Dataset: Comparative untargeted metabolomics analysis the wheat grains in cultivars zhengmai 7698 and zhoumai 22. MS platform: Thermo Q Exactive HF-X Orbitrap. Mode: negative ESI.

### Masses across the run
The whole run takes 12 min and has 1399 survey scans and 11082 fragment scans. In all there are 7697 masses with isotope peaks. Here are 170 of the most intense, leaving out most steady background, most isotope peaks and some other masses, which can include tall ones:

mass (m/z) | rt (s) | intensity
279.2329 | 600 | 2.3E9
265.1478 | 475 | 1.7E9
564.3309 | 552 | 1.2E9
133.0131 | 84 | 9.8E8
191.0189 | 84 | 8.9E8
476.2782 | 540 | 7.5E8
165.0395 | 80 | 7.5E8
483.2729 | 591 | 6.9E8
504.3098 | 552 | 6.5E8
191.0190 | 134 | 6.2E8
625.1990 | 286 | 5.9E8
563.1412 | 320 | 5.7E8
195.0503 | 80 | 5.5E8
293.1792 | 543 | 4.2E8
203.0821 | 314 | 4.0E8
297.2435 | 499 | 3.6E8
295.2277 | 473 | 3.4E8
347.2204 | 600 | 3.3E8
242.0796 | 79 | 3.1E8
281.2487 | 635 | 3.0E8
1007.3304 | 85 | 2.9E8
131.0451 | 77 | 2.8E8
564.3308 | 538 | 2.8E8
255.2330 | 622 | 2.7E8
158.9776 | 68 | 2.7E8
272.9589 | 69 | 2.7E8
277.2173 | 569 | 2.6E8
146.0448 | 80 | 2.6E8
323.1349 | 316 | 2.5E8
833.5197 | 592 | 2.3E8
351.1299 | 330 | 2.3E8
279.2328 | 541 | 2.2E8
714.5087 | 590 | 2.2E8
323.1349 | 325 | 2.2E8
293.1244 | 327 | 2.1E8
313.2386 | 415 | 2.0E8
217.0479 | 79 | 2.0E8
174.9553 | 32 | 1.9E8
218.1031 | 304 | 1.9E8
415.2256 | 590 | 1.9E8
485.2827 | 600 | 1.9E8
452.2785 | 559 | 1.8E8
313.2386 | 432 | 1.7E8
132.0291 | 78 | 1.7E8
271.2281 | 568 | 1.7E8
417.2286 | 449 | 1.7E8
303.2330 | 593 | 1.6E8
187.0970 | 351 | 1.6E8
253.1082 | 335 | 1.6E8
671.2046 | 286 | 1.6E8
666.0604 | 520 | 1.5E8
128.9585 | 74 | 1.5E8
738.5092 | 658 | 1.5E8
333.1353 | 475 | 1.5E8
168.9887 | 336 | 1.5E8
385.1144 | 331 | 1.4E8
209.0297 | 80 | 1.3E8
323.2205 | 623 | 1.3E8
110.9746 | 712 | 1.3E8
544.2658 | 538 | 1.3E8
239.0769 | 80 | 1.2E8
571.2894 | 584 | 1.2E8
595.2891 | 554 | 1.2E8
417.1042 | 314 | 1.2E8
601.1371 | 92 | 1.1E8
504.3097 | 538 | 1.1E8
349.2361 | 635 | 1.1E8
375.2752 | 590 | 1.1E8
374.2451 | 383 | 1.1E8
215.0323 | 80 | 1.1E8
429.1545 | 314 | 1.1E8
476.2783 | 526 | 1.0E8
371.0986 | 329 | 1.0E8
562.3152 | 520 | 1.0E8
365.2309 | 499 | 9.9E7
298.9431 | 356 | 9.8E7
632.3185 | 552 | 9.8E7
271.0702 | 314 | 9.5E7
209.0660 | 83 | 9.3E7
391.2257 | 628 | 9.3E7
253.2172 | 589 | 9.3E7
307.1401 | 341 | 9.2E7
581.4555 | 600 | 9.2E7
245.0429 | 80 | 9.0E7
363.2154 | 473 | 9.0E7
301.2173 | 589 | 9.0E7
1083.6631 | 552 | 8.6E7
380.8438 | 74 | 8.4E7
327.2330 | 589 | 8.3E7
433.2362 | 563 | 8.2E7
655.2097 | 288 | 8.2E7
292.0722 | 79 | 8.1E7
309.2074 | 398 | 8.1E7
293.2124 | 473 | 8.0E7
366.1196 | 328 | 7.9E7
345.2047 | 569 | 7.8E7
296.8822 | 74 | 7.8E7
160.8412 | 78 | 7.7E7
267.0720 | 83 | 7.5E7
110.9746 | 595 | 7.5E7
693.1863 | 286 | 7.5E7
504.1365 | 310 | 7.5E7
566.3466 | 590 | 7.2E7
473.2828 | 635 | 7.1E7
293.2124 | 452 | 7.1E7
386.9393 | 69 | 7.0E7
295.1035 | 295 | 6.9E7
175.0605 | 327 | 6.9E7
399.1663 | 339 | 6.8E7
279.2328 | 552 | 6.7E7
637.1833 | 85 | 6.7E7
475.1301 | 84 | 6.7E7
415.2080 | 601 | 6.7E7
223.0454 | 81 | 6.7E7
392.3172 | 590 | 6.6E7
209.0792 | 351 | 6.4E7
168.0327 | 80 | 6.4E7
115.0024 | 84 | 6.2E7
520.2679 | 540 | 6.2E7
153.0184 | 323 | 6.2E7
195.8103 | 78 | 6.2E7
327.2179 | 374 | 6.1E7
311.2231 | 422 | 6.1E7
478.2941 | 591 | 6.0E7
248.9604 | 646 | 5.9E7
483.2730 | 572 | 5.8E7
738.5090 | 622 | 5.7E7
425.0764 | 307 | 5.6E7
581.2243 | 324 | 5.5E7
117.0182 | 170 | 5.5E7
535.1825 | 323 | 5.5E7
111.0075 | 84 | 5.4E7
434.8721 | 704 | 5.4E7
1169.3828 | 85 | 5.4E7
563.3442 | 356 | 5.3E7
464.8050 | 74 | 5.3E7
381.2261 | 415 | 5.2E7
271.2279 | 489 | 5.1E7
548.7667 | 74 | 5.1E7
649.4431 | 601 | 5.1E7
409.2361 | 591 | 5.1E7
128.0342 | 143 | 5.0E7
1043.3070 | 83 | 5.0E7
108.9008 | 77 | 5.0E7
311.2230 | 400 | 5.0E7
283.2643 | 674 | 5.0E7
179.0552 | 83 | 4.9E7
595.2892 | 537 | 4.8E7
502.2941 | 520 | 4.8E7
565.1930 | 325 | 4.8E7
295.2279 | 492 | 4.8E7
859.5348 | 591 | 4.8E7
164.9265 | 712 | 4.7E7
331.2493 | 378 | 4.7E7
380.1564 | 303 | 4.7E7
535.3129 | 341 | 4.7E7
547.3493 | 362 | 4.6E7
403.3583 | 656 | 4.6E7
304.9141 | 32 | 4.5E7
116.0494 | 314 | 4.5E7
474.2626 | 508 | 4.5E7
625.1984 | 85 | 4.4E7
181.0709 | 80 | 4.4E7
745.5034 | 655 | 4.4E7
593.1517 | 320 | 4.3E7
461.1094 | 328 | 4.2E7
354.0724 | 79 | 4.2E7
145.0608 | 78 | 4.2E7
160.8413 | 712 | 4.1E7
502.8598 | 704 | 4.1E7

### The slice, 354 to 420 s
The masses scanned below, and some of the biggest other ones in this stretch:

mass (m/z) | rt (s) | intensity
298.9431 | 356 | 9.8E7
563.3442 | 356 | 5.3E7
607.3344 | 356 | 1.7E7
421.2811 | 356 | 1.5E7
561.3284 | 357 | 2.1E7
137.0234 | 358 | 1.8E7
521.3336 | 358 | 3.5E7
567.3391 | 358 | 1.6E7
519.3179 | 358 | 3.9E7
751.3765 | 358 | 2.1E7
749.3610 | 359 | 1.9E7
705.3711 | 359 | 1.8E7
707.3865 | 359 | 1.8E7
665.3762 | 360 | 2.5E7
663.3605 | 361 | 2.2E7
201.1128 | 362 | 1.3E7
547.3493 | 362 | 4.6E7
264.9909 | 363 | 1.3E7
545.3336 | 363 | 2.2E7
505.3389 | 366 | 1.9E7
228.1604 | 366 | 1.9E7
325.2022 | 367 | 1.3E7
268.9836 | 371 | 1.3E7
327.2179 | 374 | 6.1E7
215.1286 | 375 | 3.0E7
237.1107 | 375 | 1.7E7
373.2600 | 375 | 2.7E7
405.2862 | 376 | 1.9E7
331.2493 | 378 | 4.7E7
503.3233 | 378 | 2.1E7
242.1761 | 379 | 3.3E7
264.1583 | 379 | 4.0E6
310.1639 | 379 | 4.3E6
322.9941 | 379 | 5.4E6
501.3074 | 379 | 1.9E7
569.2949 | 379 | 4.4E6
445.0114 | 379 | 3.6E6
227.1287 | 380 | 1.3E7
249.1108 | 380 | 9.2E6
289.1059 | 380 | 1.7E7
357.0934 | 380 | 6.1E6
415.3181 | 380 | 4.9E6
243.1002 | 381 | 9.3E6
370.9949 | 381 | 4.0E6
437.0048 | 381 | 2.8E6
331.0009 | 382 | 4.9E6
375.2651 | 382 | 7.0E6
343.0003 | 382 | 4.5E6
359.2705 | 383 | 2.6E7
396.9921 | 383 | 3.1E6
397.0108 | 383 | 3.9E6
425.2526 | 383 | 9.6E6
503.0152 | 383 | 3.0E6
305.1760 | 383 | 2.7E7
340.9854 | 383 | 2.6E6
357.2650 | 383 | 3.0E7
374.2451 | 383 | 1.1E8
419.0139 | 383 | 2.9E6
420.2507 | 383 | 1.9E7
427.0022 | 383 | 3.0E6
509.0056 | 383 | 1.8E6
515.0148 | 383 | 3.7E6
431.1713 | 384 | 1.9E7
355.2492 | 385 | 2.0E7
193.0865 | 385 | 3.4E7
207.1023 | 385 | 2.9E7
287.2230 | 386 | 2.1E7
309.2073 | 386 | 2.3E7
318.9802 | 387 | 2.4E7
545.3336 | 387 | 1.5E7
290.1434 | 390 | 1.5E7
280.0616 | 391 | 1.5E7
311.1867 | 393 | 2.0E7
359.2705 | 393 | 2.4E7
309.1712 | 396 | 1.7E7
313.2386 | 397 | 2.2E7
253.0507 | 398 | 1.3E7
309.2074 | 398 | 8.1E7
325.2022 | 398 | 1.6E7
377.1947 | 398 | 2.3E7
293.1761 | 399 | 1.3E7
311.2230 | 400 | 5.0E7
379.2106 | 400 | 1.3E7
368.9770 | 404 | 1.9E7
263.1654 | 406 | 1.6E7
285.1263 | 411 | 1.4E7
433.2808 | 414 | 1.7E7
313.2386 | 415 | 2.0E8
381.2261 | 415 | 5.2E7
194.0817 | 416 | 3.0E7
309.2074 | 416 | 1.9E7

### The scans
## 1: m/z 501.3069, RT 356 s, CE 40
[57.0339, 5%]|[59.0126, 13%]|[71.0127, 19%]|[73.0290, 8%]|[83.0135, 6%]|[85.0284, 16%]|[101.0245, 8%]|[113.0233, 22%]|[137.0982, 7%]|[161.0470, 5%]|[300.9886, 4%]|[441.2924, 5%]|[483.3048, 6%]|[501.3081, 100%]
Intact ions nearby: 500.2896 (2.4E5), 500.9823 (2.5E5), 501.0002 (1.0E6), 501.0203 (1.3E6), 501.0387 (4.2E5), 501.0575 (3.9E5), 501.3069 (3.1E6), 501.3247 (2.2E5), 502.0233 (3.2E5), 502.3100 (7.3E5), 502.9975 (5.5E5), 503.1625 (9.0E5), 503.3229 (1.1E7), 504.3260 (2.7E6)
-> No formula scored well. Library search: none. The spectrum may be mixed.

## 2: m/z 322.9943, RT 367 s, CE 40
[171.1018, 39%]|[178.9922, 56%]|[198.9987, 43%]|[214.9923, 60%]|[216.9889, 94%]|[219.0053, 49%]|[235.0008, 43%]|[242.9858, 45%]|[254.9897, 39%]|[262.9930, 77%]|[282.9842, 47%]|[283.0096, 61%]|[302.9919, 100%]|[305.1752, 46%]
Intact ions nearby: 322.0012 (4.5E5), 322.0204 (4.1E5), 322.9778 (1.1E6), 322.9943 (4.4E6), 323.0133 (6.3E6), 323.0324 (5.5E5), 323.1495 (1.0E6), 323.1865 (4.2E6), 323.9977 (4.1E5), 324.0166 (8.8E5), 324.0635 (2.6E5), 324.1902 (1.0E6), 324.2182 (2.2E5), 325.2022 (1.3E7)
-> Reads as metal adduct ion. Estimated probability 0.57. The spectrum may be mixed.

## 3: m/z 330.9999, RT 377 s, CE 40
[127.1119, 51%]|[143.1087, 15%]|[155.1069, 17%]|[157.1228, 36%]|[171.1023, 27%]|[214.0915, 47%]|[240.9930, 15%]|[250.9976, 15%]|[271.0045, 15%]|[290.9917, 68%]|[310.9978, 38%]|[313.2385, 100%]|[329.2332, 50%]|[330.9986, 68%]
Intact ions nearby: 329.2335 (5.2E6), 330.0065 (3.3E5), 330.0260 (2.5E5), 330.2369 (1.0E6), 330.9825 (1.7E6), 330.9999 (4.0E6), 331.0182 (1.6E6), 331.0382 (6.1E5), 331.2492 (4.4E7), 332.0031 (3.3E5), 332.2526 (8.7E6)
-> No formula scored well. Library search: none. The spectrum may be mixed.

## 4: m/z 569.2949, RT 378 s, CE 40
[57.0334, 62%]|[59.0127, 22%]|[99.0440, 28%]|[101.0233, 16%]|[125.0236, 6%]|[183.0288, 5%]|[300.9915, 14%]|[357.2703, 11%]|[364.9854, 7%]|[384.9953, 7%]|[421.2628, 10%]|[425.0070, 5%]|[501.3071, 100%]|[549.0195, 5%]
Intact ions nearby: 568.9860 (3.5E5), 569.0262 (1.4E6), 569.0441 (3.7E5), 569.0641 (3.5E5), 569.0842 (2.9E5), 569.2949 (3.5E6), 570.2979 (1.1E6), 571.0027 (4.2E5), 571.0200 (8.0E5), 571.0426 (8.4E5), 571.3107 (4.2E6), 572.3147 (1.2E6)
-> Ion formula probably C27H46NaO11-. Another ion of the same compound would help confirm this. Estimated probability 0.70.
Peak formulas, by exact mass: 57.0334: C3H5O-; 59.0127: C2H3O2-; 99.0440: C5H7O2-; 101.0233: C4H5O3-; 125.0236: C6H5O3-; 183.0288: C8H7O5-

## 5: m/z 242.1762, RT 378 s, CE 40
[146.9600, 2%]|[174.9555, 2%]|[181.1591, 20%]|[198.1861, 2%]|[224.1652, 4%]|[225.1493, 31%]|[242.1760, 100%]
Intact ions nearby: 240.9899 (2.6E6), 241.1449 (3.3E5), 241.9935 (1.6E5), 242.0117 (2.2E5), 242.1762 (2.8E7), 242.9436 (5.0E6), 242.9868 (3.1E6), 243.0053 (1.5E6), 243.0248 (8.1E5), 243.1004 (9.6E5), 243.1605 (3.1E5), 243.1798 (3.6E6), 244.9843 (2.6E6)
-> Likely formula C13H25NO3 ([M-H]-, ion C13H24NO3-). Estimated probability 1.00. Likely class: Fatty Acyls.
Peak formulas, by exact mass: 181.1591: C12H21O- (loss of CH3NO2); 198.1861: C12H24NO- (loss of CO2); 224.1652: C13H22NO2- (loss of H2O); 225.1493: C13H21O3- (loss of NH3); 242.1760: precursor
Possible structures for C13H25NO3 [M-H]- (probability): 0.17 13-amino-13-oxotridecanoic acid, NC(=O)CCCCCCCCCCCC(=O)O (in silico); 0.83 not listed

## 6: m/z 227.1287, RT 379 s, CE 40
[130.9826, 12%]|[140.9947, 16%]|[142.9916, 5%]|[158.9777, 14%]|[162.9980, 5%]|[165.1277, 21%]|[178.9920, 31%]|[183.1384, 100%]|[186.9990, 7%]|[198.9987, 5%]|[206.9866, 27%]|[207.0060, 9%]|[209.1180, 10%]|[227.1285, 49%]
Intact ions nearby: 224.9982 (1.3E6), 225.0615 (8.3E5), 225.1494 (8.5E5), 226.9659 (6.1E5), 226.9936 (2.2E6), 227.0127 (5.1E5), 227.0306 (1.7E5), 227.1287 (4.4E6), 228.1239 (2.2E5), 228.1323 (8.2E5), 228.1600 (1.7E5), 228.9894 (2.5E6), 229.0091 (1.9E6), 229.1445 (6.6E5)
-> Likely formula C12H20O4 ([M-H]-, ion C12H19O4-). Estimated probability 0.98.
Peak formulas, by exact mass: 165.1277: C11H17O- (loss of CH2O3); 183.1384: C11H19O2- (loss of CO2); 209.1180: C12H17O3- (loss of H2O); 227.1285: precursor

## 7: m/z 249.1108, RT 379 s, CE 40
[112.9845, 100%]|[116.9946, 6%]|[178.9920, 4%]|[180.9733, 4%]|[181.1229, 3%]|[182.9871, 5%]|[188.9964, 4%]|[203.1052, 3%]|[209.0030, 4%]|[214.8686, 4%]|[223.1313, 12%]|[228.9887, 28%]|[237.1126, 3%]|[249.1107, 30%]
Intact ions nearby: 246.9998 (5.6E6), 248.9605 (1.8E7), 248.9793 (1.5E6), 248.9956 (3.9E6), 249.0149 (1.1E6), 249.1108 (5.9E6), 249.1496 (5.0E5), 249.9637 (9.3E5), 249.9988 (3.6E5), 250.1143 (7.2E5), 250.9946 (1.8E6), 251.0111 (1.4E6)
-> Appears at about the same time as scan 6, and the two masses fit one molecule, C12H20O4, as [M-H]- there and [M+Na-2H]- here. That would make the ion C12H18NaO4-.
Peak formulas, by exact mass: 112.9845: C2H2NaO4-; 249.1107: precursor

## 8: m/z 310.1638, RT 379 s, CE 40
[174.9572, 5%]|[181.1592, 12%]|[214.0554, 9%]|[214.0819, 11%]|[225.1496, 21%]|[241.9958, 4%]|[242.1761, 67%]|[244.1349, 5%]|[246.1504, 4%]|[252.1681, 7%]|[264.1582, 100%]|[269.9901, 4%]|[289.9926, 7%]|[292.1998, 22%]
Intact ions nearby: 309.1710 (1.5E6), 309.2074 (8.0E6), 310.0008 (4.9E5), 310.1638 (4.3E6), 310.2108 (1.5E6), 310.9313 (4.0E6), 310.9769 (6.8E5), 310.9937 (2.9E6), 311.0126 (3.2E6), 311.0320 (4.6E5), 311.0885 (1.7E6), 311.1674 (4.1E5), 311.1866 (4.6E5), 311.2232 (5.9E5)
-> Comes out with scan 5, and the two masses fit one molecule, C13H25NO3, as [M-H]- there and [M-H+HCOONa]- here. So this ion is probably C14H25NNaO5-.

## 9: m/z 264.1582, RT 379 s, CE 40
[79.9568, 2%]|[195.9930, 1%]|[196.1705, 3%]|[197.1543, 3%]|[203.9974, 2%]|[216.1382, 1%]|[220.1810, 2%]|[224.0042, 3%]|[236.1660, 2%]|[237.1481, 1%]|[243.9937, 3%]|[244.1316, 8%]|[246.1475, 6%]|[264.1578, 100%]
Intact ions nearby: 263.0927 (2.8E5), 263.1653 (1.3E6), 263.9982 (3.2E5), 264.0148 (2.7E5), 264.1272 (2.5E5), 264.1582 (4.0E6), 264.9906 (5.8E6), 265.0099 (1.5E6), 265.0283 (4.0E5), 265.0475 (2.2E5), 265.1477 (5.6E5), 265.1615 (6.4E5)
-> Comes out with scan 5, and the two masses fit one molecule, C13H25NO3, as [M-H]- there and [M+Na-2H]- here. So this ion is probably C13H23NNaO3-.

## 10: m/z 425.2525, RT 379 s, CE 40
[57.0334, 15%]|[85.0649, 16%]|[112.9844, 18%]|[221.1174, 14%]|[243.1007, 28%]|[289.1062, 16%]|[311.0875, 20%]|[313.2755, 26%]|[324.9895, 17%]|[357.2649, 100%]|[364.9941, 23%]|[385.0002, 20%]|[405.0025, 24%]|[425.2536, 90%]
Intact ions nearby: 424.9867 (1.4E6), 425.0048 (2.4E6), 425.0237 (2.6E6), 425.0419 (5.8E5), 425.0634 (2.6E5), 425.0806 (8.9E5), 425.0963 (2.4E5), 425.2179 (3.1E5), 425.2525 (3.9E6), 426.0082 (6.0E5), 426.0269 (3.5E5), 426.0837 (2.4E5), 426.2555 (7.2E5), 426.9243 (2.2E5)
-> No formula scored well. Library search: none. The spectrum may be mixed.

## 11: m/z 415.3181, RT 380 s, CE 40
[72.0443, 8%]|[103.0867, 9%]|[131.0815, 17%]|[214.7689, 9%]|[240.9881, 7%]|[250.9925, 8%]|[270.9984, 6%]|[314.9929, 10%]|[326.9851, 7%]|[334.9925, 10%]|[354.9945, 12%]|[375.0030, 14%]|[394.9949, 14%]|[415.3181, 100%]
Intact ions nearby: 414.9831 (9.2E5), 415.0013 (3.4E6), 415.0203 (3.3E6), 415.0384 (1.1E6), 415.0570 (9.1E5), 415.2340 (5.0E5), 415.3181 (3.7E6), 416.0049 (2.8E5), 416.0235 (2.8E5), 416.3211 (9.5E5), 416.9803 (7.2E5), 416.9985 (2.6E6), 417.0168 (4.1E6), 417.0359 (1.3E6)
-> No formula scored well. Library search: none. The spectrum may be mixed.

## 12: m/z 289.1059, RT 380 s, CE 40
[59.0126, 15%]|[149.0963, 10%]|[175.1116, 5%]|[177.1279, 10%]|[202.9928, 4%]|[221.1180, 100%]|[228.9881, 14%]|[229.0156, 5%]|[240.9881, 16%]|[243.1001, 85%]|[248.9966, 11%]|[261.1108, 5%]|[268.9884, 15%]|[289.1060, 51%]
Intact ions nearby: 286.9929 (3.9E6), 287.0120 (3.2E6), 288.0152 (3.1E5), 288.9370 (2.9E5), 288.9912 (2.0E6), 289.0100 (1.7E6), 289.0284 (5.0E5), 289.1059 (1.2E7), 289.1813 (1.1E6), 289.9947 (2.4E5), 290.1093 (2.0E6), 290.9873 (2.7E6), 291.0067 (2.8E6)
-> Ion formula probably C16H17O5-.

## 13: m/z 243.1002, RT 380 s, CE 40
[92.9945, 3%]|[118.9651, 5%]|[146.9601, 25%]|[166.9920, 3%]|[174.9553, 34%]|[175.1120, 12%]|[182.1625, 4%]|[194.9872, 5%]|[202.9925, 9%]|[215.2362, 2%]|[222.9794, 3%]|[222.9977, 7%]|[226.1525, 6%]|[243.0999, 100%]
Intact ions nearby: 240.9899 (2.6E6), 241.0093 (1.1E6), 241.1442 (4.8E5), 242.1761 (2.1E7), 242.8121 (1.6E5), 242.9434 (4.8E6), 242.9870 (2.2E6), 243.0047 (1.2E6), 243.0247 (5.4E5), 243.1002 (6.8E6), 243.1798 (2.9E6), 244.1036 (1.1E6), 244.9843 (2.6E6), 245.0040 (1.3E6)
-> Comes out with scan 12, and the two masses fit one molecule, C15H16O3, as [M+HCOO]- there and [M-H]- here. Going by this scan only: Ion formula probably C13H16NaO3-. Another ion of the same compound would help confirm this. The spectrum may be mixed.

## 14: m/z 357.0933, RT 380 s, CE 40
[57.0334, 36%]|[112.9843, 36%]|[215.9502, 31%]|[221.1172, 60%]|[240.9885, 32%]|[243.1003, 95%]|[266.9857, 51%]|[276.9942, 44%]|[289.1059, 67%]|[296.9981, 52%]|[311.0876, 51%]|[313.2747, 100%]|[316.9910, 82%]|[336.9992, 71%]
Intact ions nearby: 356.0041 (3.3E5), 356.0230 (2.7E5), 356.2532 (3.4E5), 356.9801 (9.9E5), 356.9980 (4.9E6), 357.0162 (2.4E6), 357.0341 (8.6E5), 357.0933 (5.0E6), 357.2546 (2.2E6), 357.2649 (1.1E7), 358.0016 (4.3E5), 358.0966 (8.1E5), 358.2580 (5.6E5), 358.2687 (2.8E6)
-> Elutes with scan 12, and the two masses fit one molecule, C15H16O3, as [M+HCOO]- there and [M+HCOO+HCOONa]- here. Without that clue: No formula scored well. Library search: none. The spectrum may be mixed.

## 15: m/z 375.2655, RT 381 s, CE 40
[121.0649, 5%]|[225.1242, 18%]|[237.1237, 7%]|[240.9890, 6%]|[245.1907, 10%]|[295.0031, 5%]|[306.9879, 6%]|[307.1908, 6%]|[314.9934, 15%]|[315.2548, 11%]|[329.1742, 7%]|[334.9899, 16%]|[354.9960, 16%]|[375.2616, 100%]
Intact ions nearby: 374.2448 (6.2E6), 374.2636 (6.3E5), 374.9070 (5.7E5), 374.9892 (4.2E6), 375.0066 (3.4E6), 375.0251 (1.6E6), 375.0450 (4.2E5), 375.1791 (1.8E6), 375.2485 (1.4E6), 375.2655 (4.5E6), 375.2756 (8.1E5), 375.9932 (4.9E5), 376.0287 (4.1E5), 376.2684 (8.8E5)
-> No formula scored well. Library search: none. The spectrum may be mixed.

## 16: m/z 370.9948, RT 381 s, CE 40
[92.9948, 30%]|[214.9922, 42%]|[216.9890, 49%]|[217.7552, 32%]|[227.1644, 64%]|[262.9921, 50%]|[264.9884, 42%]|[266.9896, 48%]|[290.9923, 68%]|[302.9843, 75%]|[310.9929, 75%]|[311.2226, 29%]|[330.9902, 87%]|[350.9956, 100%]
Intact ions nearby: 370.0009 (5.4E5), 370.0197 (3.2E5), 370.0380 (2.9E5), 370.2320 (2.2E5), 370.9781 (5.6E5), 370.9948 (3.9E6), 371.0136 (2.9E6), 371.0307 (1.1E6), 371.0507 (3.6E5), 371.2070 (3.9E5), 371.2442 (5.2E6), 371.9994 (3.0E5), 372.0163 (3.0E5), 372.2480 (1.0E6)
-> No formula scored well. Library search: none. The spectrum may be mixed.

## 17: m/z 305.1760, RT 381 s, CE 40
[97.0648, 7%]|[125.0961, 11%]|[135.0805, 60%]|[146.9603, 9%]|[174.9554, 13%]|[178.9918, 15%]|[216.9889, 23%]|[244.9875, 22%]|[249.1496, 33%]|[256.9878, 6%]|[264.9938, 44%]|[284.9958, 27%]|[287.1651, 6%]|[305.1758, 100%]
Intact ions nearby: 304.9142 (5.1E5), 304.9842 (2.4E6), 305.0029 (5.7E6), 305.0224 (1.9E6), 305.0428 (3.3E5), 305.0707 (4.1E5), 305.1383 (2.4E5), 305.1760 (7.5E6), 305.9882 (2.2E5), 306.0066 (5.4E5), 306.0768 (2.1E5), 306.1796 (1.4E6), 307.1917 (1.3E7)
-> No formula scored well. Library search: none. The spectrum may be mixed.

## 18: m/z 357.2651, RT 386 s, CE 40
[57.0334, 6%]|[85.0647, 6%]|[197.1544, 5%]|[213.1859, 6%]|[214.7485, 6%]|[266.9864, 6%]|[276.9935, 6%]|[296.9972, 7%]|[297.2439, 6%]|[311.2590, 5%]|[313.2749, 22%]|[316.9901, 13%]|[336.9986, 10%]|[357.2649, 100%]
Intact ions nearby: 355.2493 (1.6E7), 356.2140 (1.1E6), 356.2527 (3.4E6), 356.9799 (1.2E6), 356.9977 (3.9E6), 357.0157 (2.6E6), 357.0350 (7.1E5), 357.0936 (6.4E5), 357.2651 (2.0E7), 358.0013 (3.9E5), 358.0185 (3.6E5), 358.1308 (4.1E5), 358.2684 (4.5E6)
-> No formula scored well. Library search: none.

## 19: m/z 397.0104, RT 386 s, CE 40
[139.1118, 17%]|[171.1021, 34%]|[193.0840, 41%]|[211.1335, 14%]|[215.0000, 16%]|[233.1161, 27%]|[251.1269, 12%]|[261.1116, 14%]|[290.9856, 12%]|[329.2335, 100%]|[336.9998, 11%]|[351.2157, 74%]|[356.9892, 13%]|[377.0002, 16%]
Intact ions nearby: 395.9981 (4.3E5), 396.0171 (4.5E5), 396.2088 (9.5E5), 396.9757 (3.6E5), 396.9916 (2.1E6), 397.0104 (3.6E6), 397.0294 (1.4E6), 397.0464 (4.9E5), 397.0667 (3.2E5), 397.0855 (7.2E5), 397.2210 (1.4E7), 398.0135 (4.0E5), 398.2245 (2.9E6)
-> No formula scored well. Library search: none. The spectrum may be mixed.

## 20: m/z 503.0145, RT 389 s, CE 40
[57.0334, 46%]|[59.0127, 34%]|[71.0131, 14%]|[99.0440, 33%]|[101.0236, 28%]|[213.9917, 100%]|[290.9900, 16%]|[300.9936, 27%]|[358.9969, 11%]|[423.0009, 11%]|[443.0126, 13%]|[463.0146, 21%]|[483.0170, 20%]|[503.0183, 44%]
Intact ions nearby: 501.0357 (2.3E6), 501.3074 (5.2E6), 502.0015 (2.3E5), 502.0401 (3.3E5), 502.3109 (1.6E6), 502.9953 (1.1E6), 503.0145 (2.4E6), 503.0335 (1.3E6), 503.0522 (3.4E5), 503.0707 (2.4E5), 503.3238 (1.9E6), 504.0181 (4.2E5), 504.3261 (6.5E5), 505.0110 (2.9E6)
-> No formula scored well. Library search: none. The spectrum may be mixed.

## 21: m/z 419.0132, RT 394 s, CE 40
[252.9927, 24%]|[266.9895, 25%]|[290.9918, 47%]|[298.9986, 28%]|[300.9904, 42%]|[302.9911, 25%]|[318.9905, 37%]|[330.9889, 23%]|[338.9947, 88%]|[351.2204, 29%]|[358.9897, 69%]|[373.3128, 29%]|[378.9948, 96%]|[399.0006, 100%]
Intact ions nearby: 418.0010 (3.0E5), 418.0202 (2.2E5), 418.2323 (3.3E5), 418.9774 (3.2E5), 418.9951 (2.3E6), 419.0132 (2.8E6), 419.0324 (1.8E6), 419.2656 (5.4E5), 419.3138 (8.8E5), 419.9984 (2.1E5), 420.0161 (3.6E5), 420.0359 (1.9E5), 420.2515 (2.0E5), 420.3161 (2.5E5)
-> Reads as metal adduct ion. Estimated probability 0.50. The spectrum may be mixed.

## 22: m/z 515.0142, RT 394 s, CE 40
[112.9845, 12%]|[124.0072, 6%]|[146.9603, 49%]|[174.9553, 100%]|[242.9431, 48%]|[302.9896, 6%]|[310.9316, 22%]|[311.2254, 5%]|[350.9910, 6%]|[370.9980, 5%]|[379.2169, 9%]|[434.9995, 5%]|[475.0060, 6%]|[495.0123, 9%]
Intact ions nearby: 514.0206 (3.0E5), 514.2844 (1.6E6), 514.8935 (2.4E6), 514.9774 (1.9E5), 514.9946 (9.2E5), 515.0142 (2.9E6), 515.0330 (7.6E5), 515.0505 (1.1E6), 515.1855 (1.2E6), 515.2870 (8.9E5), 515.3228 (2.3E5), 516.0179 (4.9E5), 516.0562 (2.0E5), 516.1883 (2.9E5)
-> Reads as inorganic or metal-containing ion. Estimated probability 0.80. The spectrum may be mixed.

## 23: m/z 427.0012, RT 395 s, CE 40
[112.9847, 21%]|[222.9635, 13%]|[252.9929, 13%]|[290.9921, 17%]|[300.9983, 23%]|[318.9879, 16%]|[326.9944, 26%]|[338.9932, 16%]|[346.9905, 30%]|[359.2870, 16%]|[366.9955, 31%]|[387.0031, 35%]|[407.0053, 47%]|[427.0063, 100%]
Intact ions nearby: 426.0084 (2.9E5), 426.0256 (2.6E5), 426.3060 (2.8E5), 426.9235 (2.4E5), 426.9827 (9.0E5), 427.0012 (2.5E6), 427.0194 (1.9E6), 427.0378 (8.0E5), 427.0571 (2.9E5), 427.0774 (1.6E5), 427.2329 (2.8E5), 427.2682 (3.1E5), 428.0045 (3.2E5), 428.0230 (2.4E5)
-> Reads as metal adduct ion. Estimated probability 0.52. The spectrum may be mixed.

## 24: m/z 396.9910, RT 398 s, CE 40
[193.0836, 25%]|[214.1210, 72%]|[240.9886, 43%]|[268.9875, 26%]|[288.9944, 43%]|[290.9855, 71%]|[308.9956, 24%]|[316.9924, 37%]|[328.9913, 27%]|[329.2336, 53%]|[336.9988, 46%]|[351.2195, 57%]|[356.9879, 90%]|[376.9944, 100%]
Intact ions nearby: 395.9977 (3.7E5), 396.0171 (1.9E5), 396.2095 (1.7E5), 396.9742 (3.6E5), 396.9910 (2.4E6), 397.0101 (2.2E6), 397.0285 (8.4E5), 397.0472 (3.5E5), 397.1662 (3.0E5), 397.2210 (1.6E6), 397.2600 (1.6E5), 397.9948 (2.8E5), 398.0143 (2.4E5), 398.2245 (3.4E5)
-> Reads as metal adduct ion. Estimated probability 0.58. The spectrum may be mixed.

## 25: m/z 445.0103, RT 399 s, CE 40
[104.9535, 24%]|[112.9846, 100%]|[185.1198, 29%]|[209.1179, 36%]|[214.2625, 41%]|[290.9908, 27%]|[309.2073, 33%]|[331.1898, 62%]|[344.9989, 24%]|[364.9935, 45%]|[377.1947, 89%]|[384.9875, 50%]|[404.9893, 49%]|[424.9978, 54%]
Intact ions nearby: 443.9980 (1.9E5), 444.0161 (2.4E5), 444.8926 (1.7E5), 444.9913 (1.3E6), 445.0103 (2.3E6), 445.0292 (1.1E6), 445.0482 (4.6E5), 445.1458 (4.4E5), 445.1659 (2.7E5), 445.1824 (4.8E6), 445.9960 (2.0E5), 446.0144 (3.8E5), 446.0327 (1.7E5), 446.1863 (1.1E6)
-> Losses from the precursor: C2H4O2 to 384.9875. No formula scored well. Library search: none. The spectrum may be mixed.

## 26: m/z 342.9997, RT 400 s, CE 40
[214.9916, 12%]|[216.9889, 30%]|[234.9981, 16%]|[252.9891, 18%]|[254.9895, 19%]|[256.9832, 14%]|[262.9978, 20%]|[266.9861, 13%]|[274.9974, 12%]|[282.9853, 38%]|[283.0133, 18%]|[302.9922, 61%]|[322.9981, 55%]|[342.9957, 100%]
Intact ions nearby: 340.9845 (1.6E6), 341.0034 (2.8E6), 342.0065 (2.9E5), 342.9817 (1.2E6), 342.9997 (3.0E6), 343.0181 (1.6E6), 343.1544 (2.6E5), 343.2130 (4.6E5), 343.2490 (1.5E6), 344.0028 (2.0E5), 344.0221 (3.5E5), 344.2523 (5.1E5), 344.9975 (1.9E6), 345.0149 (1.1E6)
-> No formula scored well. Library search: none. The spectrum may be mixed.

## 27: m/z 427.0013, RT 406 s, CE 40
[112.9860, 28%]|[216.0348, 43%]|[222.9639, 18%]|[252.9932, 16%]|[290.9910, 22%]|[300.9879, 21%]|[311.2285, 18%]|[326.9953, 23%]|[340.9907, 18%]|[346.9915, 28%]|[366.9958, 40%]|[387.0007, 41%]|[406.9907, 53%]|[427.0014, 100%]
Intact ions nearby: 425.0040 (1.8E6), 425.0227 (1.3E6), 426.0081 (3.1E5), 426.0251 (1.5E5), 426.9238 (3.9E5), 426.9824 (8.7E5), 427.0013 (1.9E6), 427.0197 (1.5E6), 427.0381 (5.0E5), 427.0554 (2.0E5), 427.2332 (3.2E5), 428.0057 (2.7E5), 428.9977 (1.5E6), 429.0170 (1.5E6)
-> Reads as metal adduct ion. Estimated probability 0.52. The spectrum may be mixed.

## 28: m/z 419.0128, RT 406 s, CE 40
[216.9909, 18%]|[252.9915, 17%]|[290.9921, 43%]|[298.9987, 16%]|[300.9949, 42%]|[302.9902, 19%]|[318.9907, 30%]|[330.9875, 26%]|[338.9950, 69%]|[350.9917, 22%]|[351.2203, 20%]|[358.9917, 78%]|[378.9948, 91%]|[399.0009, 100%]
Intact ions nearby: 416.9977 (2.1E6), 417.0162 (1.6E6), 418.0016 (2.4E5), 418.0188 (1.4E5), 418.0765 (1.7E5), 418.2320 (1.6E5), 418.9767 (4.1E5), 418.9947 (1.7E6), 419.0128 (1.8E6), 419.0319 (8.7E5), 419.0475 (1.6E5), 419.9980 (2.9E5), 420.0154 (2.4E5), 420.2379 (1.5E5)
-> Reads as metal adduct ion. Estimated probability 0.50. The spectrum may be mixed.

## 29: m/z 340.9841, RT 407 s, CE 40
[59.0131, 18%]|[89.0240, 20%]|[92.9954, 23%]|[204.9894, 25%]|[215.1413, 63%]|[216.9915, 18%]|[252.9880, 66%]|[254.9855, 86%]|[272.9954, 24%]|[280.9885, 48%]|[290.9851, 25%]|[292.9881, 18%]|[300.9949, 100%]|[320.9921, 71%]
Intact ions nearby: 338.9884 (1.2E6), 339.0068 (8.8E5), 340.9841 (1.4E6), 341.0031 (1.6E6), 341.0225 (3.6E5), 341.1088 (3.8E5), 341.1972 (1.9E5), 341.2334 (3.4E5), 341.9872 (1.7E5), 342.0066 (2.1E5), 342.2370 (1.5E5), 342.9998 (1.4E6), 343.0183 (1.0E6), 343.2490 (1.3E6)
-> No formula scored well. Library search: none. The spectrum may be mixed.

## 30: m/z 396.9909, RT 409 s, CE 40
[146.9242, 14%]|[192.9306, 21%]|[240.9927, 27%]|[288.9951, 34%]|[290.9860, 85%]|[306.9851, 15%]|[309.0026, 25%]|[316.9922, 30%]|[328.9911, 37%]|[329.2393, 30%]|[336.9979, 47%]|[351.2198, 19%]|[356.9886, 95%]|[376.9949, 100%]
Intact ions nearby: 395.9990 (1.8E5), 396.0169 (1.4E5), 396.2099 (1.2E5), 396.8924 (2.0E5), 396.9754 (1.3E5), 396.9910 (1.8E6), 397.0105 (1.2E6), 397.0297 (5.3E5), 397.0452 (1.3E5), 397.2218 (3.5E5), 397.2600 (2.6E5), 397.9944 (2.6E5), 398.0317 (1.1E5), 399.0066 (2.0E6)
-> Reads as metal adduct ion. Estimated probability 0.58. The spectrum may be mixed.

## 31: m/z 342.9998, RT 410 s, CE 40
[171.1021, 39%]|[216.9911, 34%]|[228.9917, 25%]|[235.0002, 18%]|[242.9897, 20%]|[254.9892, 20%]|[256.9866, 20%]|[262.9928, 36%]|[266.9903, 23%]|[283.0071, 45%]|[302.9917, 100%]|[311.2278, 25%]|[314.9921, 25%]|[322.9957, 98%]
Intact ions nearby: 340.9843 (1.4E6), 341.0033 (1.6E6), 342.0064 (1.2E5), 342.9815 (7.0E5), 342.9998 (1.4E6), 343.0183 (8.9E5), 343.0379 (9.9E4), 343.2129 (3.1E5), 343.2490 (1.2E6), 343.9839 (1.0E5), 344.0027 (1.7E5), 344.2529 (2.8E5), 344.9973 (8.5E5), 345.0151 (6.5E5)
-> No formula scored well. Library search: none. The spectrum may be mixed.

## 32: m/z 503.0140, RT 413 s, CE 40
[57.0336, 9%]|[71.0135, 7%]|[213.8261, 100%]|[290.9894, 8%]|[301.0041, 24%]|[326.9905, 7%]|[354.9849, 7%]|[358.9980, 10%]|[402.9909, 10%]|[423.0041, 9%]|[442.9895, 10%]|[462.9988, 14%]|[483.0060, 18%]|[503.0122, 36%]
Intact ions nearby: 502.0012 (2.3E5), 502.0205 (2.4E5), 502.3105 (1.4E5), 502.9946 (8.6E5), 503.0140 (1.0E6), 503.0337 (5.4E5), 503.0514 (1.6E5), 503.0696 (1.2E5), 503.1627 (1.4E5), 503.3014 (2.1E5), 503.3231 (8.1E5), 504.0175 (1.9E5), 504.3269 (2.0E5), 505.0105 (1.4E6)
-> No formula scored well. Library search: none. The spectrum may be mixed.

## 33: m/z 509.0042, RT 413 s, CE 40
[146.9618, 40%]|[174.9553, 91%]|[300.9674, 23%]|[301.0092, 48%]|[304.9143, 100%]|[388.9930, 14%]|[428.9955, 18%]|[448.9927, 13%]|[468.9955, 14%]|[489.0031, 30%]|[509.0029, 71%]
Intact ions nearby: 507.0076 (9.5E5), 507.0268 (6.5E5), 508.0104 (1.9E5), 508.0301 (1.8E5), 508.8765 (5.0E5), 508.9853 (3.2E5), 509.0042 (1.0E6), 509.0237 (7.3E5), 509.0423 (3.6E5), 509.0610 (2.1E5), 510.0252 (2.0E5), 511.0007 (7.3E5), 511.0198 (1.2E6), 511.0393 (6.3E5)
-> Reads as inorganic or metal-containing ion. Estimated probability 0.80. The spectrum may be mixed.

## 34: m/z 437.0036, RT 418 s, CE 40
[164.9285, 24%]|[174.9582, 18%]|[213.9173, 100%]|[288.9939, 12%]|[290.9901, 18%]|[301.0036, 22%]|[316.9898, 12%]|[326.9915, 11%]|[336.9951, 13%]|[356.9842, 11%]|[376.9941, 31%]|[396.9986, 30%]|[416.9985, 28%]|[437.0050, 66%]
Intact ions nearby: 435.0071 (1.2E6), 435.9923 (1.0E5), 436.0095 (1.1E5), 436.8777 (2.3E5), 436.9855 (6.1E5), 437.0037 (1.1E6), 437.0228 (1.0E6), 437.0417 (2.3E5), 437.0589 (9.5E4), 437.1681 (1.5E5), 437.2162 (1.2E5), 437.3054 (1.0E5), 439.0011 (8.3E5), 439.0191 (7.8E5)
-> Ranked ion formulas (unconfirmed): C18H14ClN2O5S2-, score 0.31. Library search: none. The spectrum may be mixed.

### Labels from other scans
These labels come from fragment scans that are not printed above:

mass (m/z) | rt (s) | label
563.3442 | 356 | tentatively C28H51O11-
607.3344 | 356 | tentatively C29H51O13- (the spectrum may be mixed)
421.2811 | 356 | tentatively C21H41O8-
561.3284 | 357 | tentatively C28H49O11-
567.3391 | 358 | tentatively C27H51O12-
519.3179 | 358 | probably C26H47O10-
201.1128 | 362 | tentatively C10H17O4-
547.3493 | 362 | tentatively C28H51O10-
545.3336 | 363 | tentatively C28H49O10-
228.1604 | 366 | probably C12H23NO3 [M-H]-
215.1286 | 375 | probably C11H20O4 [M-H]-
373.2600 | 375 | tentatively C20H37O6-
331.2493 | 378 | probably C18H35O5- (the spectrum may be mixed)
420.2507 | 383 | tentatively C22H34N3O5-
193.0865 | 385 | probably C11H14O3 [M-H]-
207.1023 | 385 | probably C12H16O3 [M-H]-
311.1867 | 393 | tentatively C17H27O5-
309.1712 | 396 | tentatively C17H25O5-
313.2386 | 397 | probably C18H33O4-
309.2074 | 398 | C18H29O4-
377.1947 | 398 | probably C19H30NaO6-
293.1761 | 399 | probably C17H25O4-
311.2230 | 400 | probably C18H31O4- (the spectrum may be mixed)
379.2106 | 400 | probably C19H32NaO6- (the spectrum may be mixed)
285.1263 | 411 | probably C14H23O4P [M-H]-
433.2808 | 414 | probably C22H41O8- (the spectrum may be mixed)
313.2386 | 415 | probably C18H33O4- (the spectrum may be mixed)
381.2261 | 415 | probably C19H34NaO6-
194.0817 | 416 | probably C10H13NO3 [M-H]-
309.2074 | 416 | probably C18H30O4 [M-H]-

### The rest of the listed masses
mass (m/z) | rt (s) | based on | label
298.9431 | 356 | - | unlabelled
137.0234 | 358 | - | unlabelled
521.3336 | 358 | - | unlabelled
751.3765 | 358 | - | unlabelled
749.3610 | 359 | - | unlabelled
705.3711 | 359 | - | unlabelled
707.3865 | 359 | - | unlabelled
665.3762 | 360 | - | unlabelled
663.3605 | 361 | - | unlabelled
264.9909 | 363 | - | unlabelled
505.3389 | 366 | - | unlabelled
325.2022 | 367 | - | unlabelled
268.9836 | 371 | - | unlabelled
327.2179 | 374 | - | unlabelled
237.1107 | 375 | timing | probably [M+Na-2H]- of the molecule that gives 215.1286 (C11H20O4)
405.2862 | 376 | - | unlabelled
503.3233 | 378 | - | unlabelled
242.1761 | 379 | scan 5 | probably C13H25NO3 [M-H]-
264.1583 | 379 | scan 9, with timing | probably [M+Na-2H]- of the molecule that gives 242.1761 (C13H25NO3)
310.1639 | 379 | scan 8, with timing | probably [M-H+HCOONa]- of the molecule that gives 242.1761 (C13H25NO3)
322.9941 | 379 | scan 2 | probably a metal adduct ion
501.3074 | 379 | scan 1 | unlabelled
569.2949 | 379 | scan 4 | tentatively C27H46NaO11-
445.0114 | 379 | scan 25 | unlabelled
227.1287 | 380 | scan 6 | probably C12H20O4 [M-H]-
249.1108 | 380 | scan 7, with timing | probably [M+Na-2H]- of the molecule that gives 227.1287 (C12H20O4)
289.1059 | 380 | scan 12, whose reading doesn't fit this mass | unlabelled
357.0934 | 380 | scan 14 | unlabelled
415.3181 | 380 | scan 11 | unlabelled
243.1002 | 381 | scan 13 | tentatively C13H16NaO3- (the spectrum may be mixed)
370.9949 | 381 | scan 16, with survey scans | probably an isotope peak of 368.9987
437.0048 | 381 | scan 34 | unlabelled
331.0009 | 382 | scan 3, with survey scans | probably an isotope peak of 329.0035
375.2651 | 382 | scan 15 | unlabelled
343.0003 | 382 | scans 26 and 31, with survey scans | probably an isotope peak of 341.0041
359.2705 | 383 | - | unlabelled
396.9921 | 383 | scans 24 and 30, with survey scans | probably an isotope peak of 394.9951
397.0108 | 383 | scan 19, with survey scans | probably an isotope peak of 395.0140
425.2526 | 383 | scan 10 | unlabelled
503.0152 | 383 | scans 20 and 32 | unlabelled
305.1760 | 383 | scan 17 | unlabelled
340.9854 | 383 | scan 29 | unlabelled
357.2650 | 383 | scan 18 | unlabelled
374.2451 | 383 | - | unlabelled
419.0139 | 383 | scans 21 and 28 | probably a metal adduct ion
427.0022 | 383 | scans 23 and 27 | probably a metal adduct ion
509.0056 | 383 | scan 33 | probably an inorganic or metal-containing ion
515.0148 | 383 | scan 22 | probably an inorganic or metal-containing ion
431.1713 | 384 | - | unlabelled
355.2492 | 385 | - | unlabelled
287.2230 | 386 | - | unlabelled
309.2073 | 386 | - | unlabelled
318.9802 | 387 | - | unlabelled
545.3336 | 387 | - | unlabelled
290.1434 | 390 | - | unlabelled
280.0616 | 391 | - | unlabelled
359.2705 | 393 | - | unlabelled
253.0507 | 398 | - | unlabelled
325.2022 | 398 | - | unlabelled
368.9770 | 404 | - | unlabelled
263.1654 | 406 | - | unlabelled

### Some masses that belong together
- At 375 s, 2 masses probably come from one molecule, C11H20O4: 215.1286 [M-H]- and 237.1107 [M+Na-2H]-.
- At 379 s, 3 masses probably come from one molecule, C13H25NO3: 242.1761 [M-H]-, 264.1583 [M+Na-2H]- and 310.1639 [M-H+HCOONa]-.
- At 380 s, 2 masses probably come from one molecule, C12H20O4: 227.1287 [M-H]- and 249.1108 [M+Na-2H]-.